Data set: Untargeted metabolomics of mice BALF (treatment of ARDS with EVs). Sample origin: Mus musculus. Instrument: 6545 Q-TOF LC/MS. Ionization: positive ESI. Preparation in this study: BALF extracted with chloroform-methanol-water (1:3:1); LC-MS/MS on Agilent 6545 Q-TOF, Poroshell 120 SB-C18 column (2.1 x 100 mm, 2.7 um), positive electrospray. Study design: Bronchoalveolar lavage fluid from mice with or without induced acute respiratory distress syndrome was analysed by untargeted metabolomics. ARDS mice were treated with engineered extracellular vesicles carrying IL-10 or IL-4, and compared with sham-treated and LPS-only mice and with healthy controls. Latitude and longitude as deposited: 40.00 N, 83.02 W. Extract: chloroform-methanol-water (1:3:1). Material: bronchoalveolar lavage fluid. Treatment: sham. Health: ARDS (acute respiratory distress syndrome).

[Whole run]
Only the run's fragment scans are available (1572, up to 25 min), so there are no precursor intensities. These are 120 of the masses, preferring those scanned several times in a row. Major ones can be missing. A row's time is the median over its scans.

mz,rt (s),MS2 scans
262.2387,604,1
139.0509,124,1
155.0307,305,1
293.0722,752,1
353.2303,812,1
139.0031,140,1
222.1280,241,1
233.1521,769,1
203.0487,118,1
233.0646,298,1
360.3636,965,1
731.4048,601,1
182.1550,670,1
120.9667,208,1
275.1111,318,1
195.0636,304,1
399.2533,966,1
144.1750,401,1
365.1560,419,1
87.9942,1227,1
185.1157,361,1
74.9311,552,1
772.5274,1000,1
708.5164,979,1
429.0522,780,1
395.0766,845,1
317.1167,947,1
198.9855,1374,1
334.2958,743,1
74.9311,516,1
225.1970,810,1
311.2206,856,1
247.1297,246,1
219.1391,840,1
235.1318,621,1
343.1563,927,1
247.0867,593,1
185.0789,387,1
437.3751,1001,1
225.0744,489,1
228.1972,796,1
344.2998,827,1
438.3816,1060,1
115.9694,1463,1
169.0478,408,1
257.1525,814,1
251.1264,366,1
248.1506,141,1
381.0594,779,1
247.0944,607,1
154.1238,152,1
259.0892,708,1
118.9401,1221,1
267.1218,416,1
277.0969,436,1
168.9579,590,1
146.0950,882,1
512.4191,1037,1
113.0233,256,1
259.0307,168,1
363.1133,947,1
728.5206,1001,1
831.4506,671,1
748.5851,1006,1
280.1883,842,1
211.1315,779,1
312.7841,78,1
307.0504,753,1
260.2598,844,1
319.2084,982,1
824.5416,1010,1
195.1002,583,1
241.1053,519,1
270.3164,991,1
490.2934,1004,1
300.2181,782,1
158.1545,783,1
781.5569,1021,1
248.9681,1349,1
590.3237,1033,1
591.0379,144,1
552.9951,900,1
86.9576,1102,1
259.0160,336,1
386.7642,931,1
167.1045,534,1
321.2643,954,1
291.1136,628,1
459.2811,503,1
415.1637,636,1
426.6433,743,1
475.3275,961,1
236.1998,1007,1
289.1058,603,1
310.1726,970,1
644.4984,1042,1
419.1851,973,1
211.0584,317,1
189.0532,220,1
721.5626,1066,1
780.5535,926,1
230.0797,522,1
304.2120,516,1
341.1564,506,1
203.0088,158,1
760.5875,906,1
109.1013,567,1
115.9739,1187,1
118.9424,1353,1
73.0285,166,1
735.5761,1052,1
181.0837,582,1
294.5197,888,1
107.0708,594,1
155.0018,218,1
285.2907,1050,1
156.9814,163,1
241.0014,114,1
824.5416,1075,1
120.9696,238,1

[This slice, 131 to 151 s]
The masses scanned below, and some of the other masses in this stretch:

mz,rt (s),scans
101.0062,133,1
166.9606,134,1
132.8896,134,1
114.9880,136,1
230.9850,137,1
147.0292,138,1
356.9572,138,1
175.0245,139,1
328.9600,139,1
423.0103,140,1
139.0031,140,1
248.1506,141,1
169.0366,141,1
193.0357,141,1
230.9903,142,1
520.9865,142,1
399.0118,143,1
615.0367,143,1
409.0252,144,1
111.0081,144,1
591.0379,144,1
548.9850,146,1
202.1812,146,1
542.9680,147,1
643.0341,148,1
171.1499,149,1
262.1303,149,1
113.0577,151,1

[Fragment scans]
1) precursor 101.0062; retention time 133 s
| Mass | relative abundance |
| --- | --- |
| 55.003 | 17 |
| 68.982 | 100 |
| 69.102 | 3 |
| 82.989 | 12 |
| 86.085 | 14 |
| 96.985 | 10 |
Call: Reads as inorganic or metal-containing ion. This scan alone may not settle the call. Confidence 0.78.

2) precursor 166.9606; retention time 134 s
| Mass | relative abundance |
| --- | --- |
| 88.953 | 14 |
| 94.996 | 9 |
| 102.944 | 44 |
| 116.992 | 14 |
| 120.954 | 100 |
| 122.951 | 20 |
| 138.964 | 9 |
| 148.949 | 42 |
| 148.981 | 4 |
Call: Reads as inorganic or metal-containing ion. This scan alone may not settle the call. Confidence 0.71.

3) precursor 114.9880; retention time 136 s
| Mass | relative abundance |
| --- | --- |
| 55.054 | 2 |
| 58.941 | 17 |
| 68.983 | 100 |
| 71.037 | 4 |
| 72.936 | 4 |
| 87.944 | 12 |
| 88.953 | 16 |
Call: Reads as inorganic or metal-containing ion. This scan alone may not settle the call. Confidence 0.74.

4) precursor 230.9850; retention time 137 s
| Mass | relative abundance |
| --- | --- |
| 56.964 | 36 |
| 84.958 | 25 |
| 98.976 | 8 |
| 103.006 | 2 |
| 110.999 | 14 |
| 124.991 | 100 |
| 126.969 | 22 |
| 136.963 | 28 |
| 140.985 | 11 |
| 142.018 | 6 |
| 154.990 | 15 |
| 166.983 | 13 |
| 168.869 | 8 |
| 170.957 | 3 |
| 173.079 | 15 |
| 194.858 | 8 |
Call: Reads as inorganic or metal-containing ion. This scan alone may not settle the call. Confidence 0.71.

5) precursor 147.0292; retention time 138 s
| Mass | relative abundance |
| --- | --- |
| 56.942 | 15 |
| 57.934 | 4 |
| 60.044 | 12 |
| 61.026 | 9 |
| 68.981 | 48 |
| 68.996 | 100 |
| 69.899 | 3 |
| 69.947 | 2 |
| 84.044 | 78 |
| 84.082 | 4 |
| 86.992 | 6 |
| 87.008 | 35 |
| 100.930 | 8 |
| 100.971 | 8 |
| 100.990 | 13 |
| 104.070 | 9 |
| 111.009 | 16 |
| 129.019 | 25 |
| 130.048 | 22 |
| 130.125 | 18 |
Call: Ion formula C5H7O5+; adduct and structure open. This scan alone may not settle the call. Much of the strong signal is not assigned to this ion.

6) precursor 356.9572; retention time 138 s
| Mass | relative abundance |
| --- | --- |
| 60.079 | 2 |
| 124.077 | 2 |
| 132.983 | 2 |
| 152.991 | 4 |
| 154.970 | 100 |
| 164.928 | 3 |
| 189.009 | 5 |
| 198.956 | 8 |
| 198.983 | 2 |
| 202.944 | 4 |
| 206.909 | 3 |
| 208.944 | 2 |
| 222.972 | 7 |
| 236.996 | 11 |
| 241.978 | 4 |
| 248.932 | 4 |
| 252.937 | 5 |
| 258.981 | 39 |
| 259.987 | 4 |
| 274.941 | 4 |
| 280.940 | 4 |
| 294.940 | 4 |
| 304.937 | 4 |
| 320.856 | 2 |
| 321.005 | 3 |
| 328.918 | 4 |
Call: Reads as inorganic or metal-containing ion. Confidence 0.80.

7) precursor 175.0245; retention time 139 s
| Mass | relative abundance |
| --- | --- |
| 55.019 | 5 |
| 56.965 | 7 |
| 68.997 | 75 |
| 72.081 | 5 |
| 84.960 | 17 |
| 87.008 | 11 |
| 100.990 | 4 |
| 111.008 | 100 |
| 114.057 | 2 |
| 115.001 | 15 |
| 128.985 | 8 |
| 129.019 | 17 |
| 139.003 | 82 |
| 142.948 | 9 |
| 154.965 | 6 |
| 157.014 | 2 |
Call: Ion formula C6H7O6+; adduct and structure open. Confidence 1.00. Class: Carboxylic acids and derivatives.
Fragment ions:
- 129.019 = C5H5O4+
- 111.008 = C5H3O3+
- 87.008 = C3H3O3+
- 68.997 = C3HO2+
- 55.019 = C3H3O+

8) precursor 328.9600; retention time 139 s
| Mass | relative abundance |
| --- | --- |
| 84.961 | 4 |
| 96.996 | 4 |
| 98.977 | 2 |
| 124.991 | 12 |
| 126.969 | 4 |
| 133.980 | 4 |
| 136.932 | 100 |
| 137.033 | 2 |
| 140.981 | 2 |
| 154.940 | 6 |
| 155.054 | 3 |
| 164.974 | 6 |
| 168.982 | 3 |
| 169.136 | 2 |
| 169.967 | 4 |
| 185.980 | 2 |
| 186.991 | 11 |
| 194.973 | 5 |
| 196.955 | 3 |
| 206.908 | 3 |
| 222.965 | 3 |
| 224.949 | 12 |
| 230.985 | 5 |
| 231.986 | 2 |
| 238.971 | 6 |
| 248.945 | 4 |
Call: Reads as inorganic or metal-containing ion. Confidence 0.80.

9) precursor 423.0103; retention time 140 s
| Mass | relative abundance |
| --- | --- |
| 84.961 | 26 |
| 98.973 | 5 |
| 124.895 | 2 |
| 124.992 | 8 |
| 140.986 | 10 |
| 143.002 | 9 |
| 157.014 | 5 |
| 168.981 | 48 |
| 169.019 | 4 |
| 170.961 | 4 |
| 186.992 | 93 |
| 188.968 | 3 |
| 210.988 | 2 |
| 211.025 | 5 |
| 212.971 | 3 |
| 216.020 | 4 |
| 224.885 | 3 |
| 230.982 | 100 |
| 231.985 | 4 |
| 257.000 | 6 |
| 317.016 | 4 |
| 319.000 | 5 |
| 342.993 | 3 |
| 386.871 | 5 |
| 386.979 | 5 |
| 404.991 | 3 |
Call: Reads as metal adduct ion. Confidence 0.51.

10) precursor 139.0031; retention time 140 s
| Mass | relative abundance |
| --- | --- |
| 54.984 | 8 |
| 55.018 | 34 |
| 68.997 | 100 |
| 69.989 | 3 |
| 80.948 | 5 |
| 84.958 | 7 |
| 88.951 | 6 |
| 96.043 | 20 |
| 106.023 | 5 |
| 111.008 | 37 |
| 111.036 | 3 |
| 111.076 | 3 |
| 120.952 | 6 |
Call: Ion formula probably C6H3O4+. This scan alone may not settle the call. Confidence 0.76.
Possible structures (probability):
- 3-hydroxy-7-oxabicyclo[4.1.0]hepta-1(6),3-diene-2,5-dione, O=c1cc(O)c(=O)c2oc1=2 as [M+H]+: 0.05
- 4-hydroxy-6-oxopyran-3-carboxylic acid, O=C(O)c1coc(=O)cc1O as [M+H-H2O]+: 0.03
- cyclohex-5-ene-1,2,3,4-tetrone, O=c1ccc(=O)c(=O)c1=O as [M+H]+: 0.03
- none of these: 0.89
Fragment ions:
- 111.008 = C5H3O3+
- 68.997 = C3HO2+
- 55.018 = C3H3O+

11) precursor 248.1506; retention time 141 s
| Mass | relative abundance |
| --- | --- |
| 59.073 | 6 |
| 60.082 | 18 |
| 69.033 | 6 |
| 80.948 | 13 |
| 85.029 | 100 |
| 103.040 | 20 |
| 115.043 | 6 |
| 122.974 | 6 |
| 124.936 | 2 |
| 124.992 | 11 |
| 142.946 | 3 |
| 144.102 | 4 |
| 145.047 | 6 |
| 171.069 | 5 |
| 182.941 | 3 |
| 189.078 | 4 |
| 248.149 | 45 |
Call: acylcarnitine; CAR 4:0;O; C11H21NO5; [M+H]+.
Fragment ions:
- 248.149 = C11H22NO5+ precursor
- 144.102 = C7H14NO2+
- 103.040 = C4H7O3+
- 85.029 = C4H5O2+
- 69.033 = C4H5O+
- 60.082 = C3H10N+

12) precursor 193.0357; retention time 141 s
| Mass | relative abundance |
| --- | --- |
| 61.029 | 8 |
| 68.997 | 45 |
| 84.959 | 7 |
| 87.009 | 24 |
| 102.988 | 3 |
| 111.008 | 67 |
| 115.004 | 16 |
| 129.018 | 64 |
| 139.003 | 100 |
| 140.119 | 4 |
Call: C6H8O7, seen as [M+H]+. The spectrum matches Citric acid, O=C(O)CC(O)(CC(=O)O)C(=O)O (MSI level 2). Compound class: Organic acids and derivatives / Carboxylic acids and derivatives.
Fragment ions:
- 129.018 = C5H5O4+
- 115.004 = C4H3O4+
- 111.008 = C5H3O3+
- 68.997 = C3HO2+

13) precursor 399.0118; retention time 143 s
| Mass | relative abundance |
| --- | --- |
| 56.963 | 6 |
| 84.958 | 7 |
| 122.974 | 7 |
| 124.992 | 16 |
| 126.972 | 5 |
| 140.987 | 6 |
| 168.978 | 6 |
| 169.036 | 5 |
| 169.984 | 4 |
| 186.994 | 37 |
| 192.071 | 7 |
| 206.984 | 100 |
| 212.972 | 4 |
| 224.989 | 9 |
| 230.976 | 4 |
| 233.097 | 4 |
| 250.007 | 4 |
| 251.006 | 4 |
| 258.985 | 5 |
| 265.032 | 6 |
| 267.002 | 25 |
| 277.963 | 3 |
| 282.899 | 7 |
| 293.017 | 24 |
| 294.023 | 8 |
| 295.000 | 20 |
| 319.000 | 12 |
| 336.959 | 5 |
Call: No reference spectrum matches. Candidate ion formulas, none certain: C15H9F2N2O7S+ 0.32.

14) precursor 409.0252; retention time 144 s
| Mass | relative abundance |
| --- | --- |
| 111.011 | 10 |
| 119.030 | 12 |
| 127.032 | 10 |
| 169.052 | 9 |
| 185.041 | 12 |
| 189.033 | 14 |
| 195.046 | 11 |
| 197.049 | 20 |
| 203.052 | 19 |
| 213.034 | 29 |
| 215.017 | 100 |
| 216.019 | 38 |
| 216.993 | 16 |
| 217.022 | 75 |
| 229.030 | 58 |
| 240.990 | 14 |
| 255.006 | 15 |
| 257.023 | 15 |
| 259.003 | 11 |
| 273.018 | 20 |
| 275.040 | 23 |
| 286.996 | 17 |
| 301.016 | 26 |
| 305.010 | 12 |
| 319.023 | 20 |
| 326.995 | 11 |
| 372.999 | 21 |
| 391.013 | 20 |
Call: Reads as iron adduct ion (FeC16H17O9+). Confidence 0.76.

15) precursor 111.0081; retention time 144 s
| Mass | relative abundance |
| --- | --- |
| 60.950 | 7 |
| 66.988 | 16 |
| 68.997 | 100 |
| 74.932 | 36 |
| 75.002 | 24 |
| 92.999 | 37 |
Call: Ion formula probably C5H3O3+. May be an in-source fragment.

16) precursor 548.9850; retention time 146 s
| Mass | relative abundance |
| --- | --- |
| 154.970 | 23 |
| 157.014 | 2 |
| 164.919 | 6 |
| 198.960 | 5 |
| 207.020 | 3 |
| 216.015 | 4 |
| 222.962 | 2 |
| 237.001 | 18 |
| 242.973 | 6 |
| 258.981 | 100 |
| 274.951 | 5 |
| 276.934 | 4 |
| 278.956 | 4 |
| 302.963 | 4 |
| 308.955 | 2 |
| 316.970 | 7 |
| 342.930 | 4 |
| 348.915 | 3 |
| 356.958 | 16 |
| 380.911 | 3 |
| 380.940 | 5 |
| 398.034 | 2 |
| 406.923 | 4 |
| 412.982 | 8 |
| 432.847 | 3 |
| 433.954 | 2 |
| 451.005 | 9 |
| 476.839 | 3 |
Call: Reads as inorganic or metal-containing ion. Confidence 0.80.

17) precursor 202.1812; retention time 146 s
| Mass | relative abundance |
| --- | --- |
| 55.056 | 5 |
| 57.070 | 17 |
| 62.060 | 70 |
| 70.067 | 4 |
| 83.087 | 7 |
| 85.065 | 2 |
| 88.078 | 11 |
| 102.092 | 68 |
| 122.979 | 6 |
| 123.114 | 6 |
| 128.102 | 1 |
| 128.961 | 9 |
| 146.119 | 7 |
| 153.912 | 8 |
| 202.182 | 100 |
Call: [M+H]+ of C11H23NO2, probably 4-Hydroxy-1-(2-hydroxyethyl)-2,2,6,6-tetramethylpiperidine, CC1(C)CC(O)CC(C)(C)N1CCO. Confidence 0.75. Class: Piperidines.
Possible structures for C11H23NO2 [M+H]+ (probability):
- 4-Hydroxy-1-(2-hydroxyethyl)-2,2,6,6-tetramethylpiperidine, CC1(C)CC(O)CC(C)(C)N1CCO: 0.75
- 1-(2-hydroxyethyl)-2,2,5,6-tetramethylpiperidin-4-ol, CC1C(O)CC(C)(C)N(CCO)C1C: 0.04
- 1-(2-hydroxyethyl)-2,2,5,5-tetramethylpiperidin-4-ol, CC1(C)CN(CCO)C(C)(C)CC1O: 0.04
- none of these: 0.17
Fragment ions:
- 202.182 = C11H24NO2+ precursor
- 102.092 = C5H12NO+
- 83.087 = C6H11+
- 62.060 = C2H8NO+
- 57.070 = C4H9+

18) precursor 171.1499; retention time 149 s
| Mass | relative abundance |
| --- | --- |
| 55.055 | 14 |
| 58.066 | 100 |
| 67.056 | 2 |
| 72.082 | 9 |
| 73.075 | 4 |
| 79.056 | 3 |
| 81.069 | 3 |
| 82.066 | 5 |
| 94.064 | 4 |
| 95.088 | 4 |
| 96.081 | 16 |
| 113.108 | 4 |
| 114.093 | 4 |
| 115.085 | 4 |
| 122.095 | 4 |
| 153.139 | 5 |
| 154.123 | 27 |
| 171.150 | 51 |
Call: Ion C9H19N2O+, likely [M+H]+ of C9H18N2O; structure open. Confidence 0.97.
Possible structures for C9H18N2O [M+H]+ (probability):
- CC1(C)CC(=NO)CC(C)(C)N1: 0.38
- none of these: 0.62
Fragment ions:
- 171.150 = C9H19N2O+ precursor
- 154.123 = C9H16NO+
- 153.139 = C9H17N2+
- 96.081 = C6H10N+
- 82.066 = C5H8N+
- 58.066 = C3H8N+
- 55.055 = C4H7+

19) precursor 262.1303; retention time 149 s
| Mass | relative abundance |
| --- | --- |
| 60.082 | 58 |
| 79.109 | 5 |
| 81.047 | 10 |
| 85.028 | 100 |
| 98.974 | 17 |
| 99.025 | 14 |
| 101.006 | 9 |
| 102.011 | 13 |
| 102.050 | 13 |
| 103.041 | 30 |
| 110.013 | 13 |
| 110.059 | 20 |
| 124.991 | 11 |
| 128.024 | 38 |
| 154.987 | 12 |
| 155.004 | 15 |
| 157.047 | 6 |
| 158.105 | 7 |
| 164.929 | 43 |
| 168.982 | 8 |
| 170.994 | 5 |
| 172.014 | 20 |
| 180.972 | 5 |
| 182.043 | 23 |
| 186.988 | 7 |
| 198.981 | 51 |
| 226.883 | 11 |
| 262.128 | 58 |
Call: Fragments are those of a acylcarnitine. Mass fits CAR 4:1;O2, C11H19NO6, as [M+H]+. The places of the oxygens and of any double bond are not determined.
Fragment ions:
- 262.128 = C11H20NO6+ precursor
- 110.059 = C6H8NO+
- 85.028 = C4H5O2+
- 60.082 = C3H10N+

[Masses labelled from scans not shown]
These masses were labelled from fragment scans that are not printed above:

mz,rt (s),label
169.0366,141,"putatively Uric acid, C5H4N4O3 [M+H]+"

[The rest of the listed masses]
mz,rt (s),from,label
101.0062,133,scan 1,probably an inorganic or metal-containing ion
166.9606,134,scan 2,probably an inorganic or metal-containing ion
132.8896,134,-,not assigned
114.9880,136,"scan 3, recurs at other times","probably an inorganic or metal-containing ion (perhaps background, or a peak's tail)"
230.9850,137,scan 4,probably an inorganic or metal-containing ion
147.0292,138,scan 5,probably C5H7O5+ (the spectrum may be mixed)
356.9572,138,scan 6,probably an inorganic or metal-containing ion
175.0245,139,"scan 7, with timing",probably [M+H-H2O]+ of the molecule that gives 193.0357 (putatively Citric acid)
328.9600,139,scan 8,probably an inorganic or metal-containing ion
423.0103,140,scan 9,probably a metal adduct ion
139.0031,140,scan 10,tentatively C6H3O4+
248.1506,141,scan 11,"CAR 4:0;O, C11H21NO5 [M+H]+"
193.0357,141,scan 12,"putatively Citric acid, C6H8O7 [M+H]+"
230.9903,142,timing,probably [M+K]+ of the molecule that gives 193.0357 (putatively Citric acid)
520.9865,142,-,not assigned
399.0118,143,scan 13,not assigned
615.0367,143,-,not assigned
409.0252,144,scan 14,probably an iron adduct ion
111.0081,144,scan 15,tentatively C5H3O3+
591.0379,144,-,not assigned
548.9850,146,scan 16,probably an inorganic or metal-containing ion
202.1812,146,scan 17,"likely 4-Hydroxy-1-(2-hydroxyethyl)-2,2,6,6-tetramethylpiperidine, C11H23NO2 [M+H]+, usually a lab contaminant"
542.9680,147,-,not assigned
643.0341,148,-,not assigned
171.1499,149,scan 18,probably C9H18N2O [M+H]+
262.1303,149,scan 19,"CAR 4:1;O2, C11H19NO6 [M+H]+"
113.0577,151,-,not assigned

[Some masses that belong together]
- At 141 s, 3 masses probably come from one molecule, putatively Citric acid (C6H8O7): 193.0357 [M+H]+, 230.9903 [M+K]+ and 175.0245 [M+H-H2O]+.